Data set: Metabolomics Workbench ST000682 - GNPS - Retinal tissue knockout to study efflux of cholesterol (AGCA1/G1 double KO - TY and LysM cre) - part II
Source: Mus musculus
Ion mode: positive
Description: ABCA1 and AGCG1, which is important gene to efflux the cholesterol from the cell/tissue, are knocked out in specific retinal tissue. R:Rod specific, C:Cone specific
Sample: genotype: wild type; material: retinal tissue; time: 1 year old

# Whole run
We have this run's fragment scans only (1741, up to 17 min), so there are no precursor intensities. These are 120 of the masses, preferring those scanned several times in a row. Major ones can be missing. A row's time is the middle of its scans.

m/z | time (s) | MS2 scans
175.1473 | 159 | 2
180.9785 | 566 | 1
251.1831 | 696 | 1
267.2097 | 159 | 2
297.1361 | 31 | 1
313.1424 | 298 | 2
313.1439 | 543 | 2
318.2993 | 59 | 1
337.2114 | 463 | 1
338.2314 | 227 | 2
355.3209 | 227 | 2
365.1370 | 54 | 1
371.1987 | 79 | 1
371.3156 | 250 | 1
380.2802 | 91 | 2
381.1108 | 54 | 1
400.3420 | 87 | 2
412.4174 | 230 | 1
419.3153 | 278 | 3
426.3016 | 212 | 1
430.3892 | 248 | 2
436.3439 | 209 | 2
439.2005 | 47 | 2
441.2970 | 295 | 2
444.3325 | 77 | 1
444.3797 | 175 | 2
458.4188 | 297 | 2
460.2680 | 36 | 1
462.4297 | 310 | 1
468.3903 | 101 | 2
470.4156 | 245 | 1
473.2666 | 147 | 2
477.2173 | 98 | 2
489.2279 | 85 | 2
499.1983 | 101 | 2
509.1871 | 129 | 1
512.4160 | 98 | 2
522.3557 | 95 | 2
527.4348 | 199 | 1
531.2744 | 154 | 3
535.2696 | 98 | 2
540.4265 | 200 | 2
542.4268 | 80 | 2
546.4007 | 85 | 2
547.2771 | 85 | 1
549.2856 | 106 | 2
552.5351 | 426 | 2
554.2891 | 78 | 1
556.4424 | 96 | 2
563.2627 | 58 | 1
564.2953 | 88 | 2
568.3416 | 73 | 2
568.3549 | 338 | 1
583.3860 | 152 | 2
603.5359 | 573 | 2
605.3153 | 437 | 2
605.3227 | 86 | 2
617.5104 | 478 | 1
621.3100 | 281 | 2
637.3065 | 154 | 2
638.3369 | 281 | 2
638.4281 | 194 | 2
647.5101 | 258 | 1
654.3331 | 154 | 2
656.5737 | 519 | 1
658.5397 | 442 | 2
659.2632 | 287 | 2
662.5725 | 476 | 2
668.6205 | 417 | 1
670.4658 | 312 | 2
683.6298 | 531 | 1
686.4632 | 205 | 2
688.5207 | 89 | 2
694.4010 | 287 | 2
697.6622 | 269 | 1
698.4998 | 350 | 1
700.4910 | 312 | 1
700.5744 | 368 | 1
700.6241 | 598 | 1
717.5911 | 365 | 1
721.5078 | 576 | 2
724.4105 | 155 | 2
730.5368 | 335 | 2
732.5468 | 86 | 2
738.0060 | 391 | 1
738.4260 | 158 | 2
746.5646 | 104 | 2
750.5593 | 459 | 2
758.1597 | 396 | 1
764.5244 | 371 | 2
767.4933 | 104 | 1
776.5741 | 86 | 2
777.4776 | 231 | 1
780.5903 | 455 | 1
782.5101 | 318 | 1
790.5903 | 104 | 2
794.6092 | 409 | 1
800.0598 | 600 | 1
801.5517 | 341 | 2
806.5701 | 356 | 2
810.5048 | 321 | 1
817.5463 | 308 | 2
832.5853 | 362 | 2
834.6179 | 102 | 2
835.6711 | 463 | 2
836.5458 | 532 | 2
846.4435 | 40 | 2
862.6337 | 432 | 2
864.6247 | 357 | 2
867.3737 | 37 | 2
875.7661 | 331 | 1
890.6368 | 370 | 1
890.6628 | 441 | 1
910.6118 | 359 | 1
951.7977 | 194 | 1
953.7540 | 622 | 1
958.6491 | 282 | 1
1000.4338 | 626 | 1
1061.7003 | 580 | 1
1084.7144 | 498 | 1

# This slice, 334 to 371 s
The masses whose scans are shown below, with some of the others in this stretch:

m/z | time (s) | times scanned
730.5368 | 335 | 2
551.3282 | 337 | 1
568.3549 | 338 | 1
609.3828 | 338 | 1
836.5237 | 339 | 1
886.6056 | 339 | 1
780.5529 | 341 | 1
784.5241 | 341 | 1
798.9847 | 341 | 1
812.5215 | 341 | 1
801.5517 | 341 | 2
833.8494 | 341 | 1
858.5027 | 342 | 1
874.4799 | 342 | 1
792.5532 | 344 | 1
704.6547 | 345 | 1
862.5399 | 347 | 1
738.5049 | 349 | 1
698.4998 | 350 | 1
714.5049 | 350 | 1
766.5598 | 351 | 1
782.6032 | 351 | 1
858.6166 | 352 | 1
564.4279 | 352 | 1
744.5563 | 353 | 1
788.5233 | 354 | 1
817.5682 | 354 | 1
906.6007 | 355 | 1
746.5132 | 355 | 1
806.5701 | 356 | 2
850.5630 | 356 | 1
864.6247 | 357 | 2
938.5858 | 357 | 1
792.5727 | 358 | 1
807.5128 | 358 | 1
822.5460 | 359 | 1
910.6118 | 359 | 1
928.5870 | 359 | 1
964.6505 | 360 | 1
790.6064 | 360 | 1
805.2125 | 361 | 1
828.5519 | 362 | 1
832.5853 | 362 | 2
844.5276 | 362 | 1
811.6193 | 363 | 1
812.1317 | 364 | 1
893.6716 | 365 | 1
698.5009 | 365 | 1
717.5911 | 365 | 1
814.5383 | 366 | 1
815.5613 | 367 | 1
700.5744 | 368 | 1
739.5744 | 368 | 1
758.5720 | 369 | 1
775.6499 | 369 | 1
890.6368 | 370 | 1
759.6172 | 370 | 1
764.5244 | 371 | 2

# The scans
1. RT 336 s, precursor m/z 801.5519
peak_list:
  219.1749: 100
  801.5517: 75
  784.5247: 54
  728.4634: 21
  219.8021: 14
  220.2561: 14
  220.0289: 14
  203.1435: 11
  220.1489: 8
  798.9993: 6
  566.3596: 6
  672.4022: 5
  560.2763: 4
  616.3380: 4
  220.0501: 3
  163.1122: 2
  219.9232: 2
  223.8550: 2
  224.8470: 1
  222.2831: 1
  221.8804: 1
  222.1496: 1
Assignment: Tentatively Irganox 3114, CC(C)(C)c1cc(Cn2c(=O)n(Cc3cc(C(C)(C)C)c(O)c(C(C)(C)C)c3)c(=O)n(Cc3cc(C(C)(C)C)c(O)c(C(C)(C)C)c3)c2=O)cc(C(C)(C)C)c1O (C48H69N3O6, [M+NH4]+). Likely class: Benzene and substituted derivatives.
Peak assignments:
- 801.5517 C48H73N4O6+ precursor
- 784.5247 C48H70N3O6+ (loss of NH3)
- 728.4634 C44H62N3O6+ (loss of C4H11N)
- 672.4022 C40H54N3O6+
- 560.2763 C32H38N3O6+
- 219.1749 C15H23O+
- 203.1435 C14H19O+
Structure candidates for C48H69N3O6 [M+NH4]+, most likely first:
- Irganox 3114, CC(C)(C)c1cc(Cn2c(=O)n(Cc3cc(C(C)(C)C)c(O)c(C(C)(C)C)c3)c(=O)n(Cc3cc(C(C)(C)C)c(O)c(C(C)(C)C)c3)c2=O)cc(C(C)(C)C)c1O 0.65
- something else 0.35

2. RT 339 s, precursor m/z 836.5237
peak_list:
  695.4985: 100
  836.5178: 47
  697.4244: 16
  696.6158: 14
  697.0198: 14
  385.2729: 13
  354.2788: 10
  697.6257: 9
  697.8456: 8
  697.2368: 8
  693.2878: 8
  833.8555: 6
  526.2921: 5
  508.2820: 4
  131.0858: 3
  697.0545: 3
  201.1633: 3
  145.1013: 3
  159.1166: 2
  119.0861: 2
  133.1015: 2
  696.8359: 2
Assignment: Lipid: PE 44:12 (C49H74NO8P, [M+H]+).
Peak assignments:
- 836.5178 C49H75NO8P+ precursor
- 697.4244 C41H62O7P+
- 508.2820 C27H43NO6P+

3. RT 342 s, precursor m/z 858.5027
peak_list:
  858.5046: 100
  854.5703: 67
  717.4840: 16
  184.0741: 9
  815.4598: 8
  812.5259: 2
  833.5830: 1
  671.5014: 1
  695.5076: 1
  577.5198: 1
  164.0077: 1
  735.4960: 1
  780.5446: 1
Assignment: Comes out with scan 2, and the two masses fit one molecule, C49H74NO8P, as [M+H]+ there and [M+Na]+ here. So this ion is probably C49H74NNaO8P+.

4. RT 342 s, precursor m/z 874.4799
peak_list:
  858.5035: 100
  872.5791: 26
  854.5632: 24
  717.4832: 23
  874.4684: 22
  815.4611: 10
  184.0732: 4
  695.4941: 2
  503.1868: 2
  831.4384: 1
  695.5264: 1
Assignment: Appears at about the same time as scan 2, and together they fit one molecule, C49H74NO8P, as [M+H]+ there and [M+K]+ here. That would make the ion C49H74KNO8P+.

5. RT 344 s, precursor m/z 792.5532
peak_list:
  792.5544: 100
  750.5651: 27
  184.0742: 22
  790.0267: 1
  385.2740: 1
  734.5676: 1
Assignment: Best ion formula, uncertain: C45H79NO8P+.

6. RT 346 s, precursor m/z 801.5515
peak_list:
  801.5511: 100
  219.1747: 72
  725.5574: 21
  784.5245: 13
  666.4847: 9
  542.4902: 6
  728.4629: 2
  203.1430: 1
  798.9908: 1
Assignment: Tentatively Irganox 3114, CC(C)(C)c1cc(Cn2c(=O)n(Cc3cc(C(C)(C)C)c(O)c(C(C)(C)C)c3)c(=O)n(Cc3cc(C(C)(C)C)c(O)c(C(C)(C)C)c3)c2=O)cc(C(C)(C)C)c1O (C48H69N3O6, [M+NH4]+).
Peak assignments:
- 801.5511 C48H73N4O6+ precursor
- 784.5245 C48H70N3O6+ (loss of NH3)
- 219.1747 C15H23O+
Structure candidates for C48H69N3O6 [M+NH4]+, most likely first:
- Irganox 3114, CC(C)(C)c1cc(Cn2c(=O)n(Cc3cc(C(C)(C)C)c(O)c(C(C)(C)C)c3)c(=O)n(Cc3cc(C(C)(C)C)c(O)c(C(C)(C)C)c3)c2=O)cc(C(C)(C)C)c1O 0.62
- something else 0.38

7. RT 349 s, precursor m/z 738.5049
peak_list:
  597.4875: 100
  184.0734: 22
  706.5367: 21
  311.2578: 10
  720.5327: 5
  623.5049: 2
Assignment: The ion is C41H73NO8P+. Likely class: Glycerophospholipids.
Peak assignments:
- 597.4875 C39H65O4+
- 311.2578 C19H35O3+
- 184.0734 C5H15NO4P+

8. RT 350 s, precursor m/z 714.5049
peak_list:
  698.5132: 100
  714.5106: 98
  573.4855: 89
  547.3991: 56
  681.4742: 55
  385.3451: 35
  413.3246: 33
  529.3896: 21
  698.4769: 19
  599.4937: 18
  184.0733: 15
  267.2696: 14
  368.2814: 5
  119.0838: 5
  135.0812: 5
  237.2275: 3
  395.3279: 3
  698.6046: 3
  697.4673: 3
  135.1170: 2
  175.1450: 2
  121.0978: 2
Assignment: Best ion formula, uncertain: C39H73NO8P+. Likely class: Glycerophospholipids.
Peak assignments:
- 714.5106 C39H73NO8P+ precursor
- 698.4769 C38H69NO8P+ (loss of CH4)
- 573.4855 C37H65O4+
- 529.3896 C26H58O8P+
- 413.3246 C24H45O5+
- 385.3451 C27H45O+
- 368.2814 C21H38NO4+
- 267.2696 C18H35O+
- 184.0733 C5H15NO4P+
- 135.0812 C9H11O+

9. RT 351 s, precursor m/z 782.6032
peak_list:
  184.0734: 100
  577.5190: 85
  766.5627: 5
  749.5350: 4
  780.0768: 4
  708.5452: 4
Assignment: The ion is best explained as C45H85NO7P+.
Peak assignments:
- 577.5190 C37H69O4+
- 184.0734 C5H15NO4P+

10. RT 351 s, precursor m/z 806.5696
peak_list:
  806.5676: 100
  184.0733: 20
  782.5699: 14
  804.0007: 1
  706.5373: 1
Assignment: Likely formula C46H80NO8P ([M+H]+, ion C46H81NO8P+).
Peak assignments:
- 806.5676 C46H81NO8P+ precursor
- 184.0733 C5H15NO4P+

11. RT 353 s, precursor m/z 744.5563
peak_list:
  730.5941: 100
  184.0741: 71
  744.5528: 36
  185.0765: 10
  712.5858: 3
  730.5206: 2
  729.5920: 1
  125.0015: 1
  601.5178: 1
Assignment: The ion is C41H79NO8P+.

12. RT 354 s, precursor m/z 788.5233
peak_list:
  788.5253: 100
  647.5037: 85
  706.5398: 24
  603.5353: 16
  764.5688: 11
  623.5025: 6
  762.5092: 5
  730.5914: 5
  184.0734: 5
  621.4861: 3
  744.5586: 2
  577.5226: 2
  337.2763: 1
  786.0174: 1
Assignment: The ion is C45H75NO8P+. Likely class: Glycerophospholipids.
Peak assignments:
- 788.5253 C45H75NO8P+ precursor
- 762.5092 C43H73NO8P+ (loss of C2H2)
- 706.5398 C45H72NO5+ (loss of H3O3P)
- 647.5037 C43H67O4+
- 603.5353 C39H71O4+
- 184.0734 C5H15NO4P+

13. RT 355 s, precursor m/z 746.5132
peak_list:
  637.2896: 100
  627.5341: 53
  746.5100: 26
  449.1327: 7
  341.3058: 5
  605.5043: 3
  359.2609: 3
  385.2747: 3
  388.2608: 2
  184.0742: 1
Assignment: Best ion formula, uncertain: C43H73NO7P+. Some main peaks are unassigned, so the spectrum may be mixed.

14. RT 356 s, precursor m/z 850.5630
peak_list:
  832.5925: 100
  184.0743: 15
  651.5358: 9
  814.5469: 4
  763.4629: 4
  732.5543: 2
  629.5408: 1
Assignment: Best ion formula, uncertain: C47H81NO10P+. A better scan would help confirm this. Some main peaks are unassigned, so the spectrum may be mixed.

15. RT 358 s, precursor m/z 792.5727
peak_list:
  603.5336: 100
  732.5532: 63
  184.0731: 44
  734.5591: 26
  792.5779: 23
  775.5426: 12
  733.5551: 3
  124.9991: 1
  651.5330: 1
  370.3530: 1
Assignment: Best ion formula, uncertain: C42H83NO10P+. A better scan would help confirm this.
Peak assignments:
- 792.5779 C42H83NO10P+ precursor
- 732.5532 C40H79NO8P+ (loss of C2H4O2)
- 603.5336 C39H71O4+
- 184.0731 C5H15NO4P+

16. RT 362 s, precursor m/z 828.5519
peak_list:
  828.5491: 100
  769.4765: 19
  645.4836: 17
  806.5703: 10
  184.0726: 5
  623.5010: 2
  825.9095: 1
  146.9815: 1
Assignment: Likely formula C46H80NO8P ([M+Na]+, ion C46H80NNaO8P+). Likely class: Glycerophospholipids.
Peak assignments:
- 828.5491 C46H80NNaO8P+ precursor
- 769.4765 C43H71NaO8P+ (loss of C3H9N)

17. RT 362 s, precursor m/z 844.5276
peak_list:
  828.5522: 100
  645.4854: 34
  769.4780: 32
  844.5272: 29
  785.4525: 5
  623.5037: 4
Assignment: Comes out with scan 16, and the two masses fit one molecule, C46H80NO8P, as [M+Na]+ there and [M+K]+ here. That would make the ion C46H80KNO8P+.

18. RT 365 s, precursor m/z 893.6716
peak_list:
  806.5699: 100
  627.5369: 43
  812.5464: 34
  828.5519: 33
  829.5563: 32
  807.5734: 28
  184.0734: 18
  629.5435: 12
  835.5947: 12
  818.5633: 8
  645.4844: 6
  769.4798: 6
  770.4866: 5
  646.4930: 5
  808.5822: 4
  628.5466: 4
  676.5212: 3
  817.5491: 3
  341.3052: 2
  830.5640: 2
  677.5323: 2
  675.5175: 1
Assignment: Tentatively the lipid PE 46:6 (C51H90NO8P, [M+NH4]+).
Peak assignments:
- 835.5947 C47H84N2O8P+ (loss of C4H10)
- 806.5699 C46H81NO8P+ (loss of C5H13N)
- 184.0734 C5H15NO4P+

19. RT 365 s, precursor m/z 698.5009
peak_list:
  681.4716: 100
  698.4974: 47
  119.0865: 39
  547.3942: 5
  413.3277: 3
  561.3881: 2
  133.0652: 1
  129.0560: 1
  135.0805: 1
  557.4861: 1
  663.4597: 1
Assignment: Best ion formula, uncertain: C42H68NO7+.
Peak assignments:
- 698.4974 C42H68NO7+ precursor
- 681.4716 C42H65O7+ (loss of NH3)
- 119.0865 C9H11+
Structure candidates for C42H64O7 [M+NH4]+, most likely first:
- CCCCCCCCCCCCCCCCCC(=O)OCC(O)C1OC(c2ccc(C)c(C)c2)OC2COC(c3ccc(C)c(C)c3)OC21 0.14
- something else 0.86

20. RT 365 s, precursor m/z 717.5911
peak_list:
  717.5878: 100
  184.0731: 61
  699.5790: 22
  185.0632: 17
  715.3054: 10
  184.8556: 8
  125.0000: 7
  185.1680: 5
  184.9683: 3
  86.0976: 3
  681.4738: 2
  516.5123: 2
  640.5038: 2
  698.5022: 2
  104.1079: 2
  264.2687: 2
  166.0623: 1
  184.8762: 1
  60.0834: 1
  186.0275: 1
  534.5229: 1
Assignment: Fragments are those of a sphingomyelin. Mass fits SM 35:1;O2, C40H81N2O6P, as [M+H]+.
Peak assignments:
- 717.5878 C40H82N2O6P+ precursor
- 699.5790 C40H80N2O5P+ (loss of H2O)
- 184.0731 C5H15NO4P+
- 125.0000 C2H6O4P+
- 86.0976 C5H12N+

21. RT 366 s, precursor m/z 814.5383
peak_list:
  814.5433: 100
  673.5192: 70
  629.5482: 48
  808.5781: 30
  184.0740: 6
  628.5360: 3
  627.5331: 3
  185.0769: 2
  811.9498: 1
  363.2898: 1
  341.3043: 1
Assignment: The ion is C47H77NO8P+.
Peak assignments:
- 814.5433 C47H77NO8P+ precursor
- 673.5192 C45H69O4+
- 184.0740 C5H15NO4P+

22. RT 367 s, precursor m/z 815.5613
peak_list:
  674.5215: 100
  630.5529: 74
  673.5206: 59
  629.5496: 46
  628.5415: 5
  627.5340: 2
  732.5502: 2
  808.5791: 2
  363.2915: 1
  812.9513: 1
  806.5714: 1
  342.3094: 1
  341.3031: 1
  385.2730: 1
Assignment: Best ion formula, uncertain: C48H80O8P+. Another ion of the same compound would help confirm this.
Peak assignments:
- 629.5496 C41H73O4+

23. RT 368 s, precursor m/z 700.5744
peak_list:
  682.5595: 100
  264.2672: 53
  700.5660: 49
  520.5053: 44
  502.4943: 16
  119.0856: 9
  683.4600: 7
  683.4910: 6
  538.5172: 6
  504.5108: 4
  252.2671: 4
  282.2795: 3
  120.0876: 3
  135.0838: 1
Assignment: HexCer 18:1;O2/16:0, C40H77NO8, [M+H]+; hexosylceramide by its class-specific fragments.
Peak assignments:
- 700.5660 C40H78NO8+ precursor
- 682.5595 C40H76NO7+ (loss of H2O)
- 538.5172 C34H68NO3+
- 520.5053 C34H66NO2+
- 504.5108 C34H66NO+
- 264.2672 C18H34N+
- 252.2671 C17H34N+
- 119.0856 C9H11+

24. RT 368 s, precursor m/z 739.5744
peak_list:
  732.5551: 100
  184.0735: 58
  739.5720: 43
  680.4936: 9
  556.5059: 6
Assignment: Comes out with scan 20, and together they fit one molecule, C40H81N2O6P, as [M+H]+ there and [M+Na]+ here. So this ion is probably C40H81N2NaO6P+.

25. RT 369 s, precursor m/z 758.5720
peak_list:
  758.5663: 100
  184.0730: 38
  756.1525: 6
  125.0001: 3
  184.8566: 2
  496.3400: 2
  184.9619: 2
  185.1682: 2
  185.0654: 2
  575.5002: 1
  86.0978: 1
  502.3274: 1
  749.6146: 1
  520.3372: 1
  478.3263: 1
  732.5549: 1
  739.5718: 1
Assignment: Lipid: PC 34:2 (C42H80NO8P, [M+H]+).
Peak assignments:
- 758.5663 C42H81NO8P+ precursor
- 496.3400 C24H51NO7P+
- 184.0730 C5H15NO4P+
- 125.0001 C2H6O4P+

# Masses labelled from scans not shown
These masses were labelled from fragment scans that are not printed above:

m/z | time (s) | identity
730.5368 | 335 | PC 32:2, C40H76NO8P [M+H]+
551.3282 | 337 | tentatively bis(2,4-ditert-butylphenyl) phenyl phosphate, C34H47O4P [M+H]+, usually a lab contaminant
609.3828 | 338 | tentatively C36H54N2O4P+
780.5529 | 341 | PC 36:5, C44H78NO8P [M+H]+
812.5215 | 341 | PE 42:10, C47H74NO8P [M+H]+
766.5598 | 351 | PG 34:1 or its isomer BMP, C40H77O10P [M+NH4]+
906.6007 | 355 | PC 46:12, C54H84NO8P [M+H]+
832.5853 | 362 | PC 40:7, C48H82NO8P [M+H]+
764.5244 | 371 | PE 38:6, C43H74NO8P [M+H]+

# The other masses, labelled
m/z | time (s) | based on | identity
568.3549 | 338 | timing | probably [M+NH4]+ of the molecule that gives 551.3282 (tentatively bis(2,4-ditert-butylphenyl) phenyl phosphate), usually a lab contaminant
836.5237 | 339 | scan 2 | PE 44:12, C49H74NO8P [M+H]+
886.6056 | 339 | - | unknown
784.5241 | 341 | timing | probably [M+H]+ of the molecule that gives 801.5517 (tentatively Irganox 3114), usually a lab contaminant
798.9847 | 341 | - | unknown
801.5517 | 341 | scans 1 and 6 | tentatively Irganox 3114, C48H69N3O6 [M+NH4]+, usually a lab contaminant
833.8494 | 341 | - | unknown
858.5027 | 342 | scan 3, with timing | probably [M+Na]+ of the molecule that gives 836.5237 (PE 44:12)
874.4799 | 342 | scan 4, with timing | probably [M+K]+ of the molecule that gives 836.5237 (PE 44:12)
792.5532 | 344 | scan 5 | tentatively C45H79NO8P+
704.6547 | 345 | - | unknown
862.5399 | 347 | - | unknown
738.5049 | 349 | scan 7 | C41H73NO8P+
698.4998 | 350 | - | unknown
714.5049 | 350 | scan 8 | tentatively C39H73NO8P+
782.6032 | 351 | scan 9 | C45H85NO7P+
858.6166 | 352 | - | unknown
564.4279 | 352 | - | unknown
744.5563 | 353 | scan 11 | probably C41H79NO8P+
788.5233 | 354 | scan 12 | C45H75NO8P+
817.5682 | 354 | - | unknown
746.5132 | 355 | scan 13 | tentatively C43H73NO7P+ (the spectrum may be mixed)
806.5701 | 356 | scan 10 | probably C46H80NO8P [M+H]+
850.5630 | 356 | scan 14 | tentatively C47H81NO10P+ (the spectrum may be mixed)
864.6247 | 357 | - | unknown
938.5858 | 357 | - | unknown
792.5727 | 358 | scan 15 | tentatively C42H83NO10P+
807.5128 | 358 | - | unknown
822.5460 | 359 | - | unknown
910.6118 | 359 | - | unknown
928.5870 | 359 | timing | probably [M+Na]+ of the molecule that gives 906.6007 (PC 46:12)
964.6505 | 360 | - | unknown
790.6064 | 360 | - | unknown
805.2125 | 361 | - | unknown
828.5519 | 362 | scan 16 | probably C46H80NO8P [M+Na]+
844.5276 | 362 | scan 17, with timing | probably [M+K]+ of the molecule that gives 828.5519 (C46H80NO8P)
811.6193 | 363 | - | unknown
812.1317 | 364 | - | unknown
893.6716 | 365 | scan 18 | tentatively PE 46:6, C51H90NO8P [M+NH4]+
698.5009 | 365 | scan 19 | tentatively C42H68NO7+
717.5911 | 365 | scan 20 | SM 35:1;O2, C40H81N2O6P [M+H]+
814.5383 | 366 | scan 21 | C47H77NO8P+
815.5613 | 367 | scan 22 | tentatively C48H80O8P+
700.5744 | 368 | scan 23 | HexCer 18:1;O2/16:0, C40H77NO8 [M+H]+
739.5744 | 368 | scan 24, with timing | probably [M+Na]+ of the molecule that gives 717.5911 (SM 35:1;O2)
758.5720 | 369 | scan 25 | PC 34:2, C42H80NO8P [M+H]+
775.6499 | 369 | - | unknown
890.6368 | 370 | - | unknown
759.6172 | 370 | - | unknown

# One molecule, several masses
- At 337 s, 2 masses probably come from one molecule, tentatively bis(2,4-ditert-butylphenyl) phenyl phosphate (C34H47O4P), usually a lab contaminant: 551.3282 [M+H]+ and 568.3549 [M+NH4]+.
- At 339 s, 3 masses probably come from one molecule, PE 44:12 (C49H74NO8P): 836.5237 [M+H]+, 858.5027 [M+Na]+ and 874.4799 [M+K]+.
- At 341 s, 2 masses probably come from one molecule, tentatively Irganox 3114 (C48H69N3O6), usually a lab contaminant: 801.5517 [M+NH4]+ and 784.5241 [M+H]+.
- At 355 s, 2 masses probably come from one molecule, PC 46:12 (C54H84NO8P): 906.6007 [M+H]+ and 928.5870 [M+Na]+.
- At 362 s, 2 masses probably come from one molecule, C46H80NO8P: 828.5519 [M+Na]+ and 844.5276 [M+K]+.
- At 365 s, 2 masses probably come from one molecule, SM 35:1;O2 (C40H81N2O6P): 717.5911 [M+H]+ and 739.5744 [M+Na]+.